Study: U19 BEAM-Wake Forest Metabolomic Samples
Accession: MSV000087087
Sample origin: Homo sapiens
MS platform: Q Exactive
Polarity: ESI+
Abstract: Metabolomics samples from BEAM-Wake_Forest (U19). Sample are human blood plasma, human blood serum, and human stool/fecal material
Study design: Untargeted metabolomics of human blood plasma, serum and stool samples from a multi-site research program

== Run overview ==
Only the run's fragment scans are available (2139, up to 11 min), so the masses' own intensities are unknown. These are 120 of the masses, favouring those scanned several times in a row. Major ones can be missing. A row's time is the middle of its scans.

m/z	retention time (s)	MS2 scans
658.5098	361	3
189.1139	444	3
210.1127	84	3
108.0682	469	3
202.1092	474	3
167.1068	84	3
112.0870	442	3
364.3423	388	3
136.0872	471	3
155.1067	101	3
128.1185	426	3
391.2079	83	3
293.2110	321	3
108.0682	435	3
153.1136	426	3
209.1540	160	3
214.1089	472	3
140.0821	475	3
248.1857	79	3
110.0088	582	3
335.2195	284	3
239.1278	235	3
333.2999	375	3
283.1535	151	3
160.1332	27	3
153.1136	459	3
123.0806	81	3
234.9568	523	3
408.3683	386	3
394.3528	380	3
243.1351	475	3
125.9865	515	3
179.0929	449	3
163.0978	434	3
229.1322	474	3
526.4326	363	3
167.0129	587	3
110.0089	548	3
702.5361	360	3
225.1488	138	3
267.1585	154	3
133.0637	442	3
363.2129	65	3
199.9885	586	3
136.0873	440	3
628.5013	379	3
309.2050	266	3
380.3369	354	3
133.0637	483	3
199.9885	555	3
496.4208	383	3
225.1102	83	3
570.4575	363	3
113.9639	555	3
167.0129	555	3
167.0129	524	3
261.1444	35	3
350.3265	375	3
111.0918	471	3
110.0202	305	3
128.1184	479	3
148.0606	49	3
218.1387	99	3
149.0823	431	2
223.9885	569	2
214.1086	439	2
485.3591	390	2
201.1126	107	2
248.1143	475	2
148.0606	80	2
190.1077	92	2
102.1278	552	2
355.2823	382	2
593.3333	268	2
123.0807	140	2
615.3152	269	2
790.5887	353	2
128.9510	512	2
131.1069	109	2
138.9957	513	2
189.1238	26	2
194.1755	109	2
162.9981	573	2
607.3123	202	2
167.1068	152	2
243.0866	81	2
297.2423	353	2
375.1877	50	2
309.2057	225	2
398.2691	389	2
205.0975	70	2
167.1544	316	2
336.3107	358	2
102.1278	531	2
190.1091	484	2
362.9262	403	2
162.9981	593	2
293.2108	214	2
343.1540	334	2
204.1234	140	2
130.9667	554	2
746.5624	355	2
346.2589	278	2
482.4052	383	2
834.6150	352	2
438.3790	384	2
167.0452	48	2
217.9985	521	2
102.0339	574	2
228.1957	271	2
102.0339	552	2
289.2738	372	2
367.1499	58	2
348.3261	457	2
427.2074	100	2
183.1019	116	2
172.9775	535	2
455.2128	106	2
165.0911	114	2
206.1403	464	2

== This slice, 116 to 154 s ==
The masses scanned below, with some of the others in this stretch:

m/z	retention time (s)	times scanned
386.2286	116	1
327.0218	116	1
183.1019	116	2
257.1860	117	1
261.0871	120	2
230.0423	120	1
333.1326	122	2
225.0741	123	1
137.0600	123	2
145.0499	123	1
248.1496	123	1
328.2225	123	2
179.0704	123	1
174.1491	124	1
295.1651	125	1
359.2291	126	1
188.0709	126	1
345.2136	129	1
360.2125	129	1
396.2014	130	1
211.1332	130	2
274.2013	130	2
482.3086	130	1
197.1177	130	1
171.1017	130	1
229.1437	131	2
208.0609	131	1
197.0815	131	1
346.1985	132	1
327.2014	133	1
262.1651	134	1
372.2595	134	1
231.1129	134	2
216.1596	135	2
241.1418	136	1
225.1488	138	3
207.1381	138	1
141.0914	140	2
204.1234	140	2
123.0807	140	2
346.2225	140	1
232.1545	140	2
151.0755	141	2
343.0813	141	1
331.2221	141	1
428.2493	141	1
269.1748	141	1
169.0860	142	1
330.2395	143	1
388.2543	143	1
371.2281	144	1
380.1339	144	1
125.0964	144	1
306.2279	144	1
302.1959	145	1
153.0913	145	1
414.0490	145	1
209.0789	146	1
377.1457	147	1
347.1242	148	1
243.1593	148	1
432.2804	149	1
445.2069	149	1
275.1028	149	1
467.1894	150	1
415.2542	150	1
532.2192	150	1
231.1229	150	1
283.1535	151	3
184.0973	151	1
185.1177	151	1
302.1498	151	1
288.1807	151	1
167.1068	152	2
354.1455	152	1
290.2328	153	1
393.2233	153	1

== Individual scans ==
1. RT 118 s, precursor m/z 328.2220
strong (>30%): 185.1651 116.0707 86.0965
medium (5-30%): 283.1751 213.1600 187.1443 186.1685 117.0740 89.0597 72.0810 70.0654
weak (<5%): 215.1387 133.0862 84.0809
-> C16H30N3O4+; most likely C16H29N3O4 as [M+H]+. No structure assigned. Confidence 0.99.
Structure candidates for C16H29N3O4 [M+H]+, most likely first:
Ile-Val-Pro, CCC(C)C(N)C(=O)NC(C(=O)N1CCCC1C(=O)O)C(C)C 0.10
Val-Ile-Pro, CCC(C)C(NC(=O)C(N)C(C)C)C(=O)N1CCCC1C(=O)O 0.08
Leu-Val-Pro, CC(C)CC(N)C(=O)NC(C(=O)N1CCCC1C(=O)O)C(C)C 0.06
Val-Leu-Pro, CC(C)CC(NC(=O)C(N)C(C)C)C(=O)N1CCCC1C(=O)O 0.04
not listed 0.72
Peak assignments:
70.0654 C4H8N+
72.0810 C4H10N+
84.0809 C5H10N+
86.0965 C5H12N+
116.0707 C5H10NO2+
185.1651 C10H21N2O+
187.1443 C9H19N2O2+
213.1600 C11H21N2O2+

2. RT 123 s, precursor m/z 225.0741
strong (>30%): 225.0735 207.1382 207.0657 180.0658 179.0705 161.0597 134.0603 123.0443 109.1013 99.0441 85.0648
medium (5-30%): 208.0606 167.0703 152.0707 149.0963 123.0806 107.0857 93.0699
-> Fragments with one fitting formula: 152.0707 C8H10NO2+, 149.0963 C10H13O+, 123.0806 C8H11O+, 123.0443 C7H7O2+, 107.0857 C8H11+, 99.0441 C5H7O2+, 93.0699 C7H9+, 85.0648 C5H9O+.

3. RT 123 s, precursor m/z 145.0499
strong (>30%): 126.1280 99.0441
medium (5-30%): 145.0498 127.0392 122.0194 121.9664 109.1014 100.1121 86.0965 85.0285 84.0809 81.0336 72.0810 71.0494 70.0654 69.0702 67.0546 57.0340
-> Precursor loses H2O to 127.0392, CH2O2 to 99.0441, C2H4O2 to 85.0285, C2H2O3 to 71.0494. Fragments with one fitting formula: 127.0392 C6H7O3+, 99.0441 C5H7O2+, 85.0285 C4H5O2+, 81.0336 C5H5O+, 71.0494 C4H7O+, 69.0702 C5H9+, 67.0546 C5H7+, 57.0340 C3H5O+.

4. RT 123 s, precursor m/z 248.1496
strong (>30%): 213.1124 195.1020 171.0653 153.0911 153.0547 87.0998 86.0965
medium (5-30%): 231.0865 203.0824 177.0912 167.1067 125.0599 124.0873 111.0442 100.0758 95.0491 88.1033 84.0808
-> Precursor loses H2O + NH3 to 213.1124, C6H10O5 to 86.0965. Fragments with one fitting formula: 124.0873 C6H10N3+, 100.0758 C5H10NO+, 86.0965 C5H12N+, 84.0808 C5H10N+.

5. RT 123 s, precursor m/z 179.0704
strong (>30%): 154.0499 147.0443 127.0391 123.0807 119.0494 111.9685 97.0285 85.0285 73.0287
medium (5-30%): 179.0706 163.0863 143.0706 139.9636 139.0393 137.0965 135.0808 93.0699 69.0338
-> Precursor loses CH4O to 147.0443, CO2 to 135.0808, C2H4O2 to 119.0494, C3H2O3 to 93.0699. Fragments with one fitting formula: 139.0393 C7H7O3+, 135.0808 C9H11O+, 127.0391 C6H7O3+, 123.0807 C8H11O+, 97.0285 C5H5O2+, 93.0699 C7H9+, 85.0285 C4H5O2+, 73.0287 C3H5O2+, 69.0338 C4H5O+.

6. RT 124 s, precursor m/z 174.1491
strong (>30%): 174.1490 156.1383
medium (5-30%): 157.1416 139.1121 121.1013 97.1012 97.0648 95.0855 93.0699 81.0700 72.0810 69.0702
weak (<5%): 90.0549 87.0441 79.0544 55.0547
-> [M+H]+ of C9H19NO2; best candidate, uncertain: 9-aminononanoic acid, NCCCCCCCCC(=O)O. Confidence 0.66.
Structure candidates for C9H19NO2 [M+H]+, most likely first:
9-aminononanoic acid, NCCCCCCCCC(=O)O 0.66
not listed 0.34
Peak assignments:
55.0547 C4H7+
69.0702 C5H9+
72.0810 C4H10N+
81.0700 C6H9+
93.0699 C7H9+
95.0855 C7H11+
97.0648 C6H9O+
97.1012 C7H13+ (C2H7NO2 lost)
121.1013 C9H13+ (2 H2O + NH3 lost)
139.1121 C9H15O+ (H2O + NH3 lost)
156.1383 C9H18NO+ (H2O lost)
174.1490 precursor

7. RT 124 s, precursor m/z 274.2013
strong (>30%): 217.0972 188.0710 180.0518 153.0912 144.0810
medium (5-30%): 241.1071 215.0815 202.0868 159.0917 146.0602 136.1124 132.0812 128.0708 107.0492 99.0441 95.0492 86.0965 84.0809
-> Best ion formula, uncertain: C14H28NO4+. This scan alone may not settle the call. Confidence 0.81.
Peak assignments:
84.0809 C5H10N+
86.0965 C5H12N+
95.0492 C6H7O+
99.0441 C5H7O2+
107.0492 C7H7O+
128.0708 C6H10NO2+
132.0812 C9H10N+
136.1124 C9H14N+
144.0810 C10H10N+

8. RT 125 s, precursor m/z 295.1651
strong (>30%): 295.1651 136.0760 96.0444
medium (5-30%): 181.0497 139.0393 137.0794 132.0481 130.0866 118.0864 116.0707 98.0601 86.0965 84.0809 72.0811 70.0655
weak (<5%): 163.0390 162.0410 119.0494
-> C15H23N2O4+; most likely C15H22N2O4 as [M+H]+. No structure assigned. Confidence 0.96.
Structure candidates for C15H22N2O4 [M+H]+, most likely first:
H-Tyr-Ile-OH, CCC(C)C(NC(=O)C(N)Cc1ccc(O)cc1)C(=O)O 0.11
H-Tyr-Leu-OH, CC(C)CC(NC(=O)C(N)Cc1ccc(O)cc1)C(=O)O 0.10
not listed 0.79
Peak assignments:
70.0655 C4H8N+
72.0811 C4H10N+
84.0809 C5H10N+
86.0965 C5H12N+
96.0444 C5H6NO+
98.0601 C5H8NO+
116.0707 C5H10NO2+
118.0864 C5H12NO2+
119.0494 C8H7O+
130.0866 C6H12NO2+
136.0760 C8H10NO+
139.0393 C7H7O3+
163.0390 C9H7O3+
181.0497 C9H9O4+
295.1651 precursor

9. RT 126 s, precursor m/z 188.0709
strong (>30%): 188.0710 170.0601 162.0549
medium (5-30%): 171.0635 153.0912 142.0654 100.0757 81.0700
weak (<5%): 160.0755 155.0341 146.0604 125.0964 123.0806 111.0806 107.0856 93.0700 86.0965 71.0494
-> The ion is C11H10NO2+. May be an in-source fragment. Confidence 0.99.
Peak assignments:
142.0654 C10H8N+ (CH2O2 lost)
162.0549 C9H8NO2+ (C2H2 lost)
170.0601 C11H8NO+ (H2O lost)
188.0710 precursor

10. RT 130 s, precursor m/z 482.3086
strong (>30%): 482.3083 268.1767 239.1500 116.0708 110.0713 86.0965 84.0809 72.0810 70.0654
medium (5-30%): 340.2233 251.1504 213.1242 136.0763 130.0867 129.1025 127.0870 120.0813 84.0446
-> Best ion formula, uncertain: C22H40N7O5+. Confidence 0.54.
Peak assignments:
70.0654 C4H8N+
72.0810 C4H10N+
84.0446 C4H6NO+
84.0809 C5H10N+
86.0965 C5H12N+
110.0713 C5H8N3+
116.0708 C5H10NO2+
120.0813 C8H10N+
127.0870 C6H11N2O+
129.1025 C6H13N2O+
130.0867 C6H12NO2+
136.0763 C8H10NO+
213.1242 C10H17N2O3+
239.1500 C11H19N4O2+
251.1504 C12H19N4O2+
268.1767 C12H22N5O2+
340.2233 C17H30N3O4+
482.3083 precursor

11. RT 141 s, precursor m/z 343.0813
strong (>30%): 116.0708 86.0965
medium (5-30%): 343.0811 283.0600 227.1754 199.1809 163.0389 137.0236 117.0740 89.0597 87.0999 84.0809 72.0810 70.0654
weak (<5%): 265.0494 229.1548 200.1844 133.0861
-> Precursor loses C2H4O2 to 283.0600. Fragments with one fitting formula: 116.0708 C5H10NO2+, 89.0597 C4H9O2+, 86.0965 C5H12N+, 84.0809 C5H10N+, 72.0810 C4H10N+, 70.0654 C4H8N+.

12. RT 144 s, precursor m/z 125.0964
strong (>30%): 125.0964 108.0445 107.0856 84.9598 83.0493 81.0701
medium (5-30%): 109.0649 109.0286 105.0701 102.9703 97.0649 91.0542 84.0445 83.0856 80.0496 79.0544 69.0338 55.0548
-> C8H13O+; most likely C8H12O as [M+H]+. No structure assigned. Confidence 0.74.
Peak assignments:
55.0548 C4H7+ (C4H6O lost)
69.0338 C4H5O+ (C4H8 lost)
79.0544 C6H7+ (C2H6O lost)
81.0701 C6H9+ (C2H4O lost)
83.0493 C5H7O+ (C3H6 lost)
83.0856 C6H11+ (C2H2O lost)
91.0542 C7H7+
97.0649 C6H9O+ (C2H4 lost)
107.0856 C8H11+ (H2O lost)
109.0649 C7H9O+ (CH4 lost)
125.0964 precursor

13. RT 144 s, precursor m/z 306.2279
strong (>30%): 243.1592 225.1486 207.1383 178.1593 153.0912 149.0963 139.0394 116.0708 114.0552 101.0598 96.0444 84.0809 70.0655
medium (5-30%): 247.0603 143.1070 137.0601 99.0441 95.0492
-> Best ion formula, uncertain: C15H32NO5+. This scan alone may not settle the call. Confidence 0.78.
Peak assignments:
95.0492 C6H7O+
99.0441 C5H7O2+
101.0598 C5H9O2+
137.0601 C8H9O2+
139.0394 C7H7O3+
143.1070 C8H15O2+
149.0963 C10H13O+
153.0912 C9H13O2+
178.1593 C12H20N+
207.1383 C13H19O2+
225.1486 C13H21O3+
243.1592 C13H23O4+

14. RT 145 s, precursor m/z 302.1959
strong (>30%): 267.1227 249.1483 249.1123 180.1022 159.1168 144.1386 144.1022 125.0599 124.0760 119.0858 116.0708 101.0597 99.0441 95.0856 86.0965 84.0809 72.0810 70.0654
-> Best ion formula, uncertain: C15H28NO5+. Confidence 0.77.
Peak assignments:
70.0654 C4H8N+
72.0810 C4H10N+
84.0809 C5H10N+
86.0965 C5H12N+
95.0856 C7H11+
99.0441 C5H7O2+
101.0597 C5H9O2+
116.0708 C5H10NO2+
119.0858 C9H11+
124.0760 C7H10NO+
125.0599 C7H9O2+
144.1022 C7H14NO2+
144.1386 C8H18NO+
159.1168 C12H15+
249.1483 C15H21O3+ (2 H2O + NH3 lost)

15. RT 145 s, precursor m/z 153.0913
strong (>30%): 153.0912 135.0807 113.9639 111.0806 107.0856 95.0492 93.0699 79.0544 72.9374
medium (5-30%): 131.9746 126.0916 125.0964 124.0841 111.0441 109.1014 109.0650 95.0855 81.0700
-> The ion is C9H13O2+. Confidence 0.99.
Peak assignments:
79.0544 C6H7+ (C3H6O2 lost)
81.0700 C6H9+ (C3H4O2 lost)
93.0699 C7H9+ (C2H4O2 lost)
95.0492 C6H7O+ (C3H6O lost)
95.0855 C7H11+ (C2H2O2 lost)
107.0856 C8H11+ (CH2O2 lost)
109.0650 C7H9O+ (C2H4O lost)
109.1014 C8H13+ (CO2 lost)
111.0441 C6H7O2+ (C3H6 lost)
111.0806 C7H11O+ (C2H2O lost)
125.0964 C8H13O+ (CO lost)
135.0807 C9H11O+ (H2O lost)
153.0912 precursor

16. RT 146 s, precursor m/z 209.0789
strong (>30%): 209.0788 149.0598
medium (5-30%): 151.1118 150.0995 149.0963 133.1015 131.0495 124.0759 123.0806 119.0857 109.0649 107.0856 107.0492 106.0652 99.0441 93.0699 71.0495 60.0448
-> Fragments with one fitting formula: 123.0806 C8H11O+, 109.0649 C7H9O+, 107.0856 C8H11+, 106.0652 C7H8N+, 99.0441 C5H7O2+, 93.0699 C7H9+, 71.0495 C4H7O+, 60.0448 C2H6NO+.

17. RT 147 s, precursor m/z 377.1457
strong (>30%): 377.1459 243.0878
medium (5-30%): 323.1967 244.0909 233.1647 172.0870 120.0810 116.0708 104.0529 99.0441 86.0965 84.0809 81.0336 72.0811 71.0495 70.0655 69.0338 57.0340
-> Likely Riboflavin, Cc1cc2nc3c(=O)[nH]c(=O)nc-3n(CC(O)C(O)C(O)CO)c2cc1C (C17H20N4O6, [M+H]+). Confidence 0.71. Likely class: Pteridines and derivatives.
Structure candidates for C17H20N4O6 [M+H]+, most likely first:
Riboflavin, Cc1cc2nc3c(=O)[nH]c(=O)nc-3n(CC(O)C(O)C(O)CO)c2cc1C 0.71
Cc1cc2nc3[nH]c(=O)n(CC(O)C(O)C(O)CO)c(=O)c3nc2cc1C 0.10
Cc1cc2nc(-c3nnco3)c(=O)n(CC(O)C(O)C(O)CO)c2cc1C 0.07
Cc1cccc2c1nc1c(=O)n(C)c(=O)nc-1n2CC(O)C(O)C(O)CO 0.04
not listed 0.08
Peak assignments:
57.0340 C3H5O+
69.0338 C4H5O+
70.0655 C4H8N+
71.0495 C4H7O+
72.0811 C4H10N+
81.0336 C5H5O+
84.0809 C5H10N+
86.0965 C5H12N+
99.0441 C5H7O2+
116.0708 C5H10NO2+
120.0810 C8H10N+
172.0870 C10H10N3+
233.1647 C14H21N2O+
243.0878 C12H11N4O2+ (*n1c2nc(=O)[nH]c(=O)c-2nc2cc(C)c(C)cc21)
377.1459 precursor

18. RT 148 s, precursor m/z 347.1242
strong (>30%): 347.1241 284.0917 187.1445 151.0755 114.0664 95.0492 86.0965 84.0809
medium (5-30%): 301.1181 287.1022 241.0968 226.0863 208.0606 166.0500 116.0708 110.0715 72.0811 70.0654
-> Best ion formula, uncertain: C17H19N2O6+. This scan alone may not settle the call. Confidence 0.73.
Peak assignments:
70.0654 C4H8N+
72.0811 C4H10N+
84.0809 C5H10N+
86.0965 C5H12N+
95.0492 C6H7O+
116.0708 C5H10NO2+
151.0755 C9H11O2+
166.0500 C8H8NO3+
208.0606 C10H10NO4+
226.0863 C14H12NO2+
241.0968 C14H13N2O2+
284.0917 C16H14NO4+ (CH5NO2 lost)
287.1022 C15H15N2O4+ (C2H4O2 lost)
301.1181 C16H17N2O4+ (CH2O2 lost)
347.1241 precursor

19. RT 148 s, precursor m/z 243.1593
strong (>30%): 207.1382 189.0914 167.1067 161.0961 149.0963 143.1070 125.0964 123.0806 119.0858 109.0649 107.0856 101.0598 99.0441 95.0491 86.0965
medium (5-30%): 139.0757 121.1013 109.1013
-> Precursor loses 2 H2O to 207.1382. Fragments with one fitting formula: 143.1070 C8H15O2+, 139.0757 C8H11O2+, 125.0964 C8H13O+, 123.0806 C8H11O+, 121.1013 C9H13+, 109.1013 C8H13+, 109.0649 C7H9O+, 107.0856 C8H11+, 101.0598 C5H9O2+, 99.0441 C5H7O2+, 95.0491 C6H7O+, 86.0965 C5H12N+.

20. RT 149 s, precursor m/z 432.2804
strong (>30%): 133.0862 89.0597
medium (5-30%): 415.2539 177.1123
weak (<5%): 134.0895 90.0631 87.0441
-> Likely Nonaethylene glycol, OCCOCCOCCOCCOCCOCCOCCOCCOCCO (C18H38O10, [M+NH4]+). Confidence 0.88.
Structure candidates for C18H38O10 [M+NH4]+, most likely first:
Nonaethylene glycol, OCCOCCOCCOCCOCCOCCOCCOCCOCCO 0.88
not listed 0.12
Peak assignments:
87.0441 C4H7O2+
89.0597 C4H9O2+ (*CCOCCO)
133.0862 C6H13O3+ (*CCOCCOCCO)
177.1123 C8H17O4+ (*CCOCCOCCOCCO)
415.2539 C18H39O10+ (NH3 lost)

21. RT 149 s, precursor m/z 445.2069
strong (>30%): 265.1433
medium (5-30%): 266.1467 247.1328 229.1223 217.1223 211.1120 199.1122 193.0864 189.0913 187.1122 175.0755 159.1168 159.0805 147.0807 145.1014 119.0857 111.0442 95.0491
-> C21H32O10, [M+H]+, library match (level 2). SMILES C(=CC1(O)C2(C)COC1(C)CC(OC1OC(CO)C(O)C(O)C1O)C2)C(C)=CC(=O)O A positional isomer or stereoisomer could give the same spectrum.
Peak assignments:
95.0491 C6H7O+
111.0442 C6H7O2+
119.0857 C9H11+
145.1014 C11H13+
147.0807 C10H11O+
159.0805 C11H11O+
159.1168 C12H15+
175.0755 C11H11O2+
187.1122 C13H15O+
189.0913 C12H13O2+
193.0864 C11H13O3+
199.1122 C14H15O+
211.1120 C15H15O+
217.1223 C14H17O2+
229.1223 C15H17O2+
247.1328 C15H19O3+
265.1433 C15H21O4+

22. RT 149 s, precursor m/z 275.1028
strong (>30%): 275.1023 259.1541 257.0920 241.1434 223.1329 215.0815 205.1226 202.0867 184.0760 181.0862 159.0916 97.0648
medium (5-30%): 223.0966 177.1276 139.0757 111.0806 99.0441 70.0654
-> Precursor loses H2O to 257.0920, C2H4O2 to 215.0815. Fragments with one fitting formula: 159.0916 C10H11N2+, 139.0757 C8H11O2+, 111.0806 C7H11O+, 99.0441 C5H7O2+, 97.0648 C6H9O+, 70.0654 C4H8N+.

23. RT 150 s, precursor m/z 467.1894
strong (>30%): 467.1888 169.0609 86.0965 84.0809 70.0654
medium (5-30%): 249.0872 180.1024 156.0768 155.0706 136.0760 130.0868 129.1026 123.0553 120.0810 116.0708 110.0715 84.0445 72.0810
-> Appears at about the same time as scan 21, and the two masses fit one molecule, C21H32O10, as [M+H]+ there and [M+Na]+ here. Going by this scan only: Fragments with one fitting formula: 169.0609 C7H9N2O3+, 156.0768 C6H10N3O2+, 155.0706 C8H11O3+, 136.0760 C8H10NO+, 130.0868 C6H12NO2+, 129.1026 C6H13N2O+, 123.0553 C6H7N2O+, 120.0810 C8H10N+, 116.0708 C5H10NO2+, 110.0715 C5H8N3+, 86.0965 C5H12N+, 84.0809 C5H10N+, 84.0445 C4H6NO+, 72.0810 C4H10N+, 70.0654 C4H8N+.

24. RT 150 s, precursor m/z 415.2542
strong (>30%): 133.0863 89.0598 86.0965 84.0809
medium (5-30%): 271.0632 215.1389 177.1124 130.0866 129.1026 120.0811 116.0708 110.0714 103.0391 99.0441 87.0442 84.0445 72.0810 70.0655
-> Elutes with scan 20, and the two masses fit one molecule, C18H38O10, as [M+NH4]+ there and [M+H]+ here. From this scan alone: Best ion formula, uncertain: C19H35N4O6+. Confidence 0.74.
Peak assignments:
70.0655 C4H8N+
72.0810 C4H10N+
84.0445 C4H6NO+
84.0809 C5H10N+
86.0965 C5H12N+
87.0442 C4H7O2+
89.0598 C4H9O2+
99.0441 C5H7O2+
103.0391 C4H7O3+
110.0714 C5H8N3+
116.0708 C5H10NO2+
120.0811 C8H10N+
129.1026 C6H13N2O+
130.0866 C6H12NO2+
133.0863 C6H13O3+
177.1124 C8H17O4+
215.1389 C10H19N2O3+

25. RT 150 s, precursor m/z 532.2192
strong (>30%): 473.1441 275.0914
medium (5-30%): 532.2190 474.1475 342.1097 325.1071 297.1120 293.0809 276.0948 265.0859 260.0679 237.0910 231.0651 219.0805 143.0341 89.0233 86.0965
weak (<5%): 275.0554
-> Fragments with one fitting formula: 143.0341 C6H7O4+, 89.0233 C3H5O3+, 86.0965 C5H12N+. Ranked ion formulas (unconfirmed): C27H34NO10+ 0.17.

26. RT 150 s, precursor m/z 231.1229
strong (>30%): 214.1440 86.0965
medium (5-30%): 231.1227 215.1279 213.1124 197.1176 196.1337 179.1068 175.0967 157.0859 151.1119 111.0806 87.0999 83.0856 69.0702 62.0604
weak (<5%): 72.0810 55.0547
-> Fragments with one fitting formula: 157.0859 C8H13O3+, 151.1119 C10H15O+, 111.0806 C7H11O+, 86.0965 C5H12N+, 83.0856 C6H11+, 69.0702 C5H9+, 62.0604 C2H8NO+.

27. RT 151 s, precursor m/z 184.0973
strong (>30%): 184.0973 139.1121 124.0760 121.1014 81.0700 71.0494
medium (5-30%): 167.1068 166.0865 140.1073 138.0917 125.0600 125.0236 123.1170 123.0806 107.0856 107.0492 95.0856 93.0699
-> Best ion formula, uncertain: C9H14NO3+. Confidence 0.77.
Peak assignments:
71.0494 C4H7O+
81.0700 C6H9+
93.0699 C7H9+ (C2H5NO3 lost)
95.0856 C7H11+ (C2H3NO3 lost)
107.0492 C7H7O+ (C2H7NO2 lost)
107.0856 C8H11+ (CH3NO3 lost)
123.0806 C8H11O+ (CH3NO2 lost)
124.0760 C7H10NO+ (C2H4O2 lost)
125.0236 C6H5O3+ (C3H9N lost)
125.0600 C7H9O2+ (C2H5NO lost)
138.0917 C8H12NO+ (CH2O2 lost)
140.1073 C8H14NO+ (CO2 lost)
166.0865 C9H12NO2+ (H2O lost)
184.0973 precursor

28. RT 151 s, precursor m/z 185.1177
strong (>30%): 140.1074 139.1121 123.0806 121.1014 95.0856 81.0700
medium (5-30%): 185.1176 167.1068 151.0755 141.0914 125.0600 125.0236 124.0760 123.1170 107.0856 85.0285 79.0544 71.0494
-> C10H17O3+; most likely C10H16O3 as [M+H]+. No structure assigned. Confidence 0.78.
Peak assignments:
71.0494 C4H7O+
79.0544 C6H7+
81.0700 C6H9+
85.0285 C4H5O2+
95.0856 C7H11+ (C3H6O3 lost)
107.0856 C8H11+ (C2H6O3 lost)
121.1014 C9H13+ (CH2O2 + H2O lost)
123.0806 C8H11O+ (C2H6O2 lost)
123.1170 C9H15+ (CH2O3 lost)
125.0600 C7H9O2+ (C3H8O lost)
139.1121 C9H15O+ (CH2O2 lost)
141.0914 C8H13O2+ (C2H4O lost)
151.0755 C9H11O2+
167.1068 C10H15O2+ (H2O lost)
185.1176 precursor

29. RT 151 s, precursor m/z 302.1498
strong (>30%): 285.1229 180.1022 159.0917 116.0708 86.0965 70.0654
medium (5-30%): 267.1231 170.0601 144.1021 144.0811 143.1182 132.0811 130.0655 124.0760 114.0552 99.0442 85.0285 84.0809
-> Likely trp-pro, NC(Cc1c[nH]c2ccccc12)C(=O)N1CCCC1C(=O)O or a close isomer (C16H19N3O3, [M+H]+). Confidence 0.82.
Peak assignments:
70.0654 C4H8N+
84.0809 C5H10N+
85.0285 C4H5O2+
86.0965 C5H12N+
99.0442 C5H7O2+
114.0552 C5H8NO2+
116.0708 C5H10NO2+
124.0760 C7H10NO+
130.0655 C9H8N+
132.0811 C9H10N+
143.1182 C7H15N2O+
144.0811 C10H10N+
144.1021 C7H14NO2+
159.0917 C10H11N2+
170.0601 C11H8NO+
180.1022 C10H14NO2+
285.1229 C16H17N2O3+ (NH3 lost)

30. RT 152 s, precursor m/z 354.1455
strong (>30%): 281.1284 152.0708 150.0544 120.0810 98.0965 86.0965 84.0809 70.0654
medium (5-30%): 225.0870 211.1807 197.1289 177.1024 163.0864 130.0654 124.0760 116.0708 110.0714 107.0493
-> C19H20N3O4+; most likely C19H19N3O4 as [M+H]+. No structure assigned. This scan alone may not settle the call. Confidence 0.81.
Structure candidates for C19H19N3O4 [M+H]+, most likely first:
Cc1ncc(CO)c(C2NC(C(=O)O)Cc3c2[nH]c2ccccc32)c1O 0.33
Cc1ncc(CO)c(C=NC(Cc2c[nH]c3ccccc23)C(=O)O)c1O 0.07
not listed 0.60
Peak assignments:
70.0654 C4H8N+
84.0809 C5H10N+
86.0965 C5H12N+
98.0965 C6H12N+
107.0493 C7H7O+
110.0714 C5H8N3+
116.0708 C5H10NO2+
120.0810 C8H10N+
124.0760 C7H10NO+
130.0654 C9H8N+
150.0544 C8H8NO2+
152.0708 C8H10NO2+
163.0864 C9H11N2O+
177.1024 C10H13N2O+
225.0870 C10H13N2O4+
281.1284 C17H17N2O2+ (C2H3NO2 lost)

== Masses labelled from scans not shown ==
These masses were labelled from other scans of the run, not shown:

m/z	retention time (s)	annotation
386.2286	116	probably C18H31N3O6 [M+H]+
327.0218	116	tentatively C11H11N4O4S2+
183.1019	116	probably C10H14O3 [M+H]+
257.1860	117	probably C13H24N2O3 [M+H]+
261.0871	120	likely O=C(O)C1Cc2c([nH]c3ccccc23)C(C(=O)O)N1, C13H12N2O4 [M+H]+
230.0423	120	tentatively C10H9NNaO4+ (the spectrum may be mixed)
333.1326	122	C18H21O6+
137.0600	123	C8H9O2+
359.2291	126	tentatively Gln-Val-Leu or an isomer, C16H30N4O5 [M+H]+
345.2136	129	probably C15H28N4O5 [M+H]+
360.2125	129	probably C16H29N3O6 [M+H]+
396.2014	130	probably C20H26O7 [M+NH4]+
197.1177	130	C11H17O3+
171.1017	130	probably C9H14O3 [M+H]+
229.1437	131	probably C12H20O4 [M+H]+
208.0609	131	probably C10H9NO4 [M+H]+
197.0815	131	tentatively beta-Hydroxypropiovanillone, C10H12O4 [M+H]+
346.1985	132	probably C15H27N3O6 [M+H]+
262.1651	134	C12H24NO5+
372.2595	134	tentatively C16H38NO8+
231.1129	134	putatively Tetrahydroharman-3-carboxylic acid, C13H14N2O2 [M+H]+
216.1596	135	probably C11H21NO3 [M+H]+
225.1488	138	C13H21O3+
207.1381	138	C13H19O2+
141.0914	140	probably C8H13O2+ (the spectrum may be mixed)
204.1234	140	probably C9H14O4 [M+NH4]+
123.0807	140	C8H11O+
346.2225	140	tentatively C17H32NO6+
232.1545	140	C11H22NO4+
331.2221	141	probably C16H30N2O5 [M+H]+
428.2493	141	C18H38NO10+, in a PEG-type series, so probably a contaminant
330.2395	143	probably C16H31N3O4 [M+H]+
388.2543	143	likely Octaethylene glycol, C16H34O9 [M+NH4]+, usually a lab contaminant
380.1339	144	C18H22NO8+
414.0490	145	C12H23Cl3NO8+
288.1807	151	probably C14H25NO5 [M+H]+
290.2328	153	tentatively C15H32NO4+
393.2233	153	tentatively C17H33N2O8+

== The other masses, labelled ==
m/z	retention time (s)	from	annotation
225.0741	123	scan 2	unlabelled
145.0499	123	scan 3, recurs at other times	unlabelled (perhaps background, or a peak's tail)
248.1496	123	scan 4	unlabelled
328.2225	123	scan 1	probably C16H29N3O4 [M+H]+
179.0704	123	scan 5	unlabelled
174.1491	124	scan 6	tentatively 9-aminononanoic acid, C9H19NO2 [M+H]+
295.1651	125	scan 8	probably C15H22N2O4 [M+H]+
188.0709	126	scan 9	C11H10NO2+
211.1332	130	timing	probably [M+H-H2O]+ of the molecule that gives 229.1437 (C12H20O4)
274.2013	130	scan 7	tentatively C14H28NO4+
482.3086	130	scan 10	tentatively C22H40N7O5+
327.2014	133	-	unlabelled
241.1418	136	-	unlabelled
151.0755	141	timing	probably [M+H-2H2O]+ of the molecule that gives 204.1234 (C9H14O4)
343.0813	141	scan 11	unlabelled
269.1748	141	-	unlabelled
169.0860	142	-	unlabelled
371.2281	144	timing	probably [M+H]+ of the molecule that gives 388.2543 (likely Octaethylene glycol), usually a lab contaminant
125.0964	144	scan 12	probably C8H12O [M+H]+
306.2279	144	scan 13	tentatively C15H32NO5+
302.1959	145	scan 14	tentatively C15H28NO5+
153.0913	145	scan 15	C9H13O2+
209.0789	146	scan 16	unlabelled
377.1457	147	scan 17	likely Riboflavin, C17H20N4O6 [M+H]+
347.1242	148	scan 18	tentatively C17H19N2O6+
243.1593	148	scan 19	unlabelled
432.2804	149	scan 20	likely Nonaethylene glycol, C18H38O10 [M+NH4]+, usually a lab contaminant
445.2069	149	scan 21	putatively CC(C=CC1(O)C2(C)COC1(C)CC(OC1OC(CO)C(O)C(O)C1O)C2)=CC(=O)O or an isomer, C21H32O10 [M+H]+
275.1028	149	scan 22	unlabelled
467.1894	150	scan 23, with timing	probably [M+Na]+ of the molecule that gives 445.2069 (C21H32O10)
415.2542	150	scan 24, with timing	tentatively C19H35N4O6+, though it may just be [M+H]+ of the molecule that gives 432.2804 (likely Nonaethylene glycol), usually a lab contaminant
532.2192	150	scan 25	unlabelled
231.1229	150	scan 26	unlabelled
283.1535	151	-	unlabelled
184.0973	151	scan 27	tentatively C9H14NO3+
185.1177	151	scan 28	probably C10H16O3 [M+H]+
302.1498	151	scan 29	likely trp-pro or an isomer, C16H19N3O3 [M+H]+
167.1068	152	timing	probably [M+H-H2O]+ of the molecule that gives 185.1177 (C10H16O3)
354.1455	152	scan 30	probably C19H19N3O4 [M+H]+

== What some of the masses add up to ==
- At 131 s, 2 masses probably come from one molecule, C12H20O4: 229.1437 [M+H]+ and 211.1332 [M+H-H2O]+.
- At 140 s, 2 masses probably come from one molecule, C9H14O4: 204.1234 [M+NH4]+ and 151.0755 [M+H-2H2O]+.
- At 143 s, 2 masses probably come from one molecule, likely Octaethylene glycol (C16H34O9), usually a lab contaminant: 388.2543 [M+NH4]+ and 371.2281 [M+H]+.
- At 149 s, 2 masses probably come from one molecule, putatively CC(C=CC1(O)C2(C)COC1(C)CC(OC1OC(CO)C(O)C(O)C1O)C2)=CC(=O)O or an isomer (C21H32O10): 445.2069 [M+H]+ and 467.1894 [M+Na]+.
- At 151 s, 2 masses probably come from one molecule, C10H16O3: 185.1177 [M+H]+ and 167.1068 [M+H-H2O]+.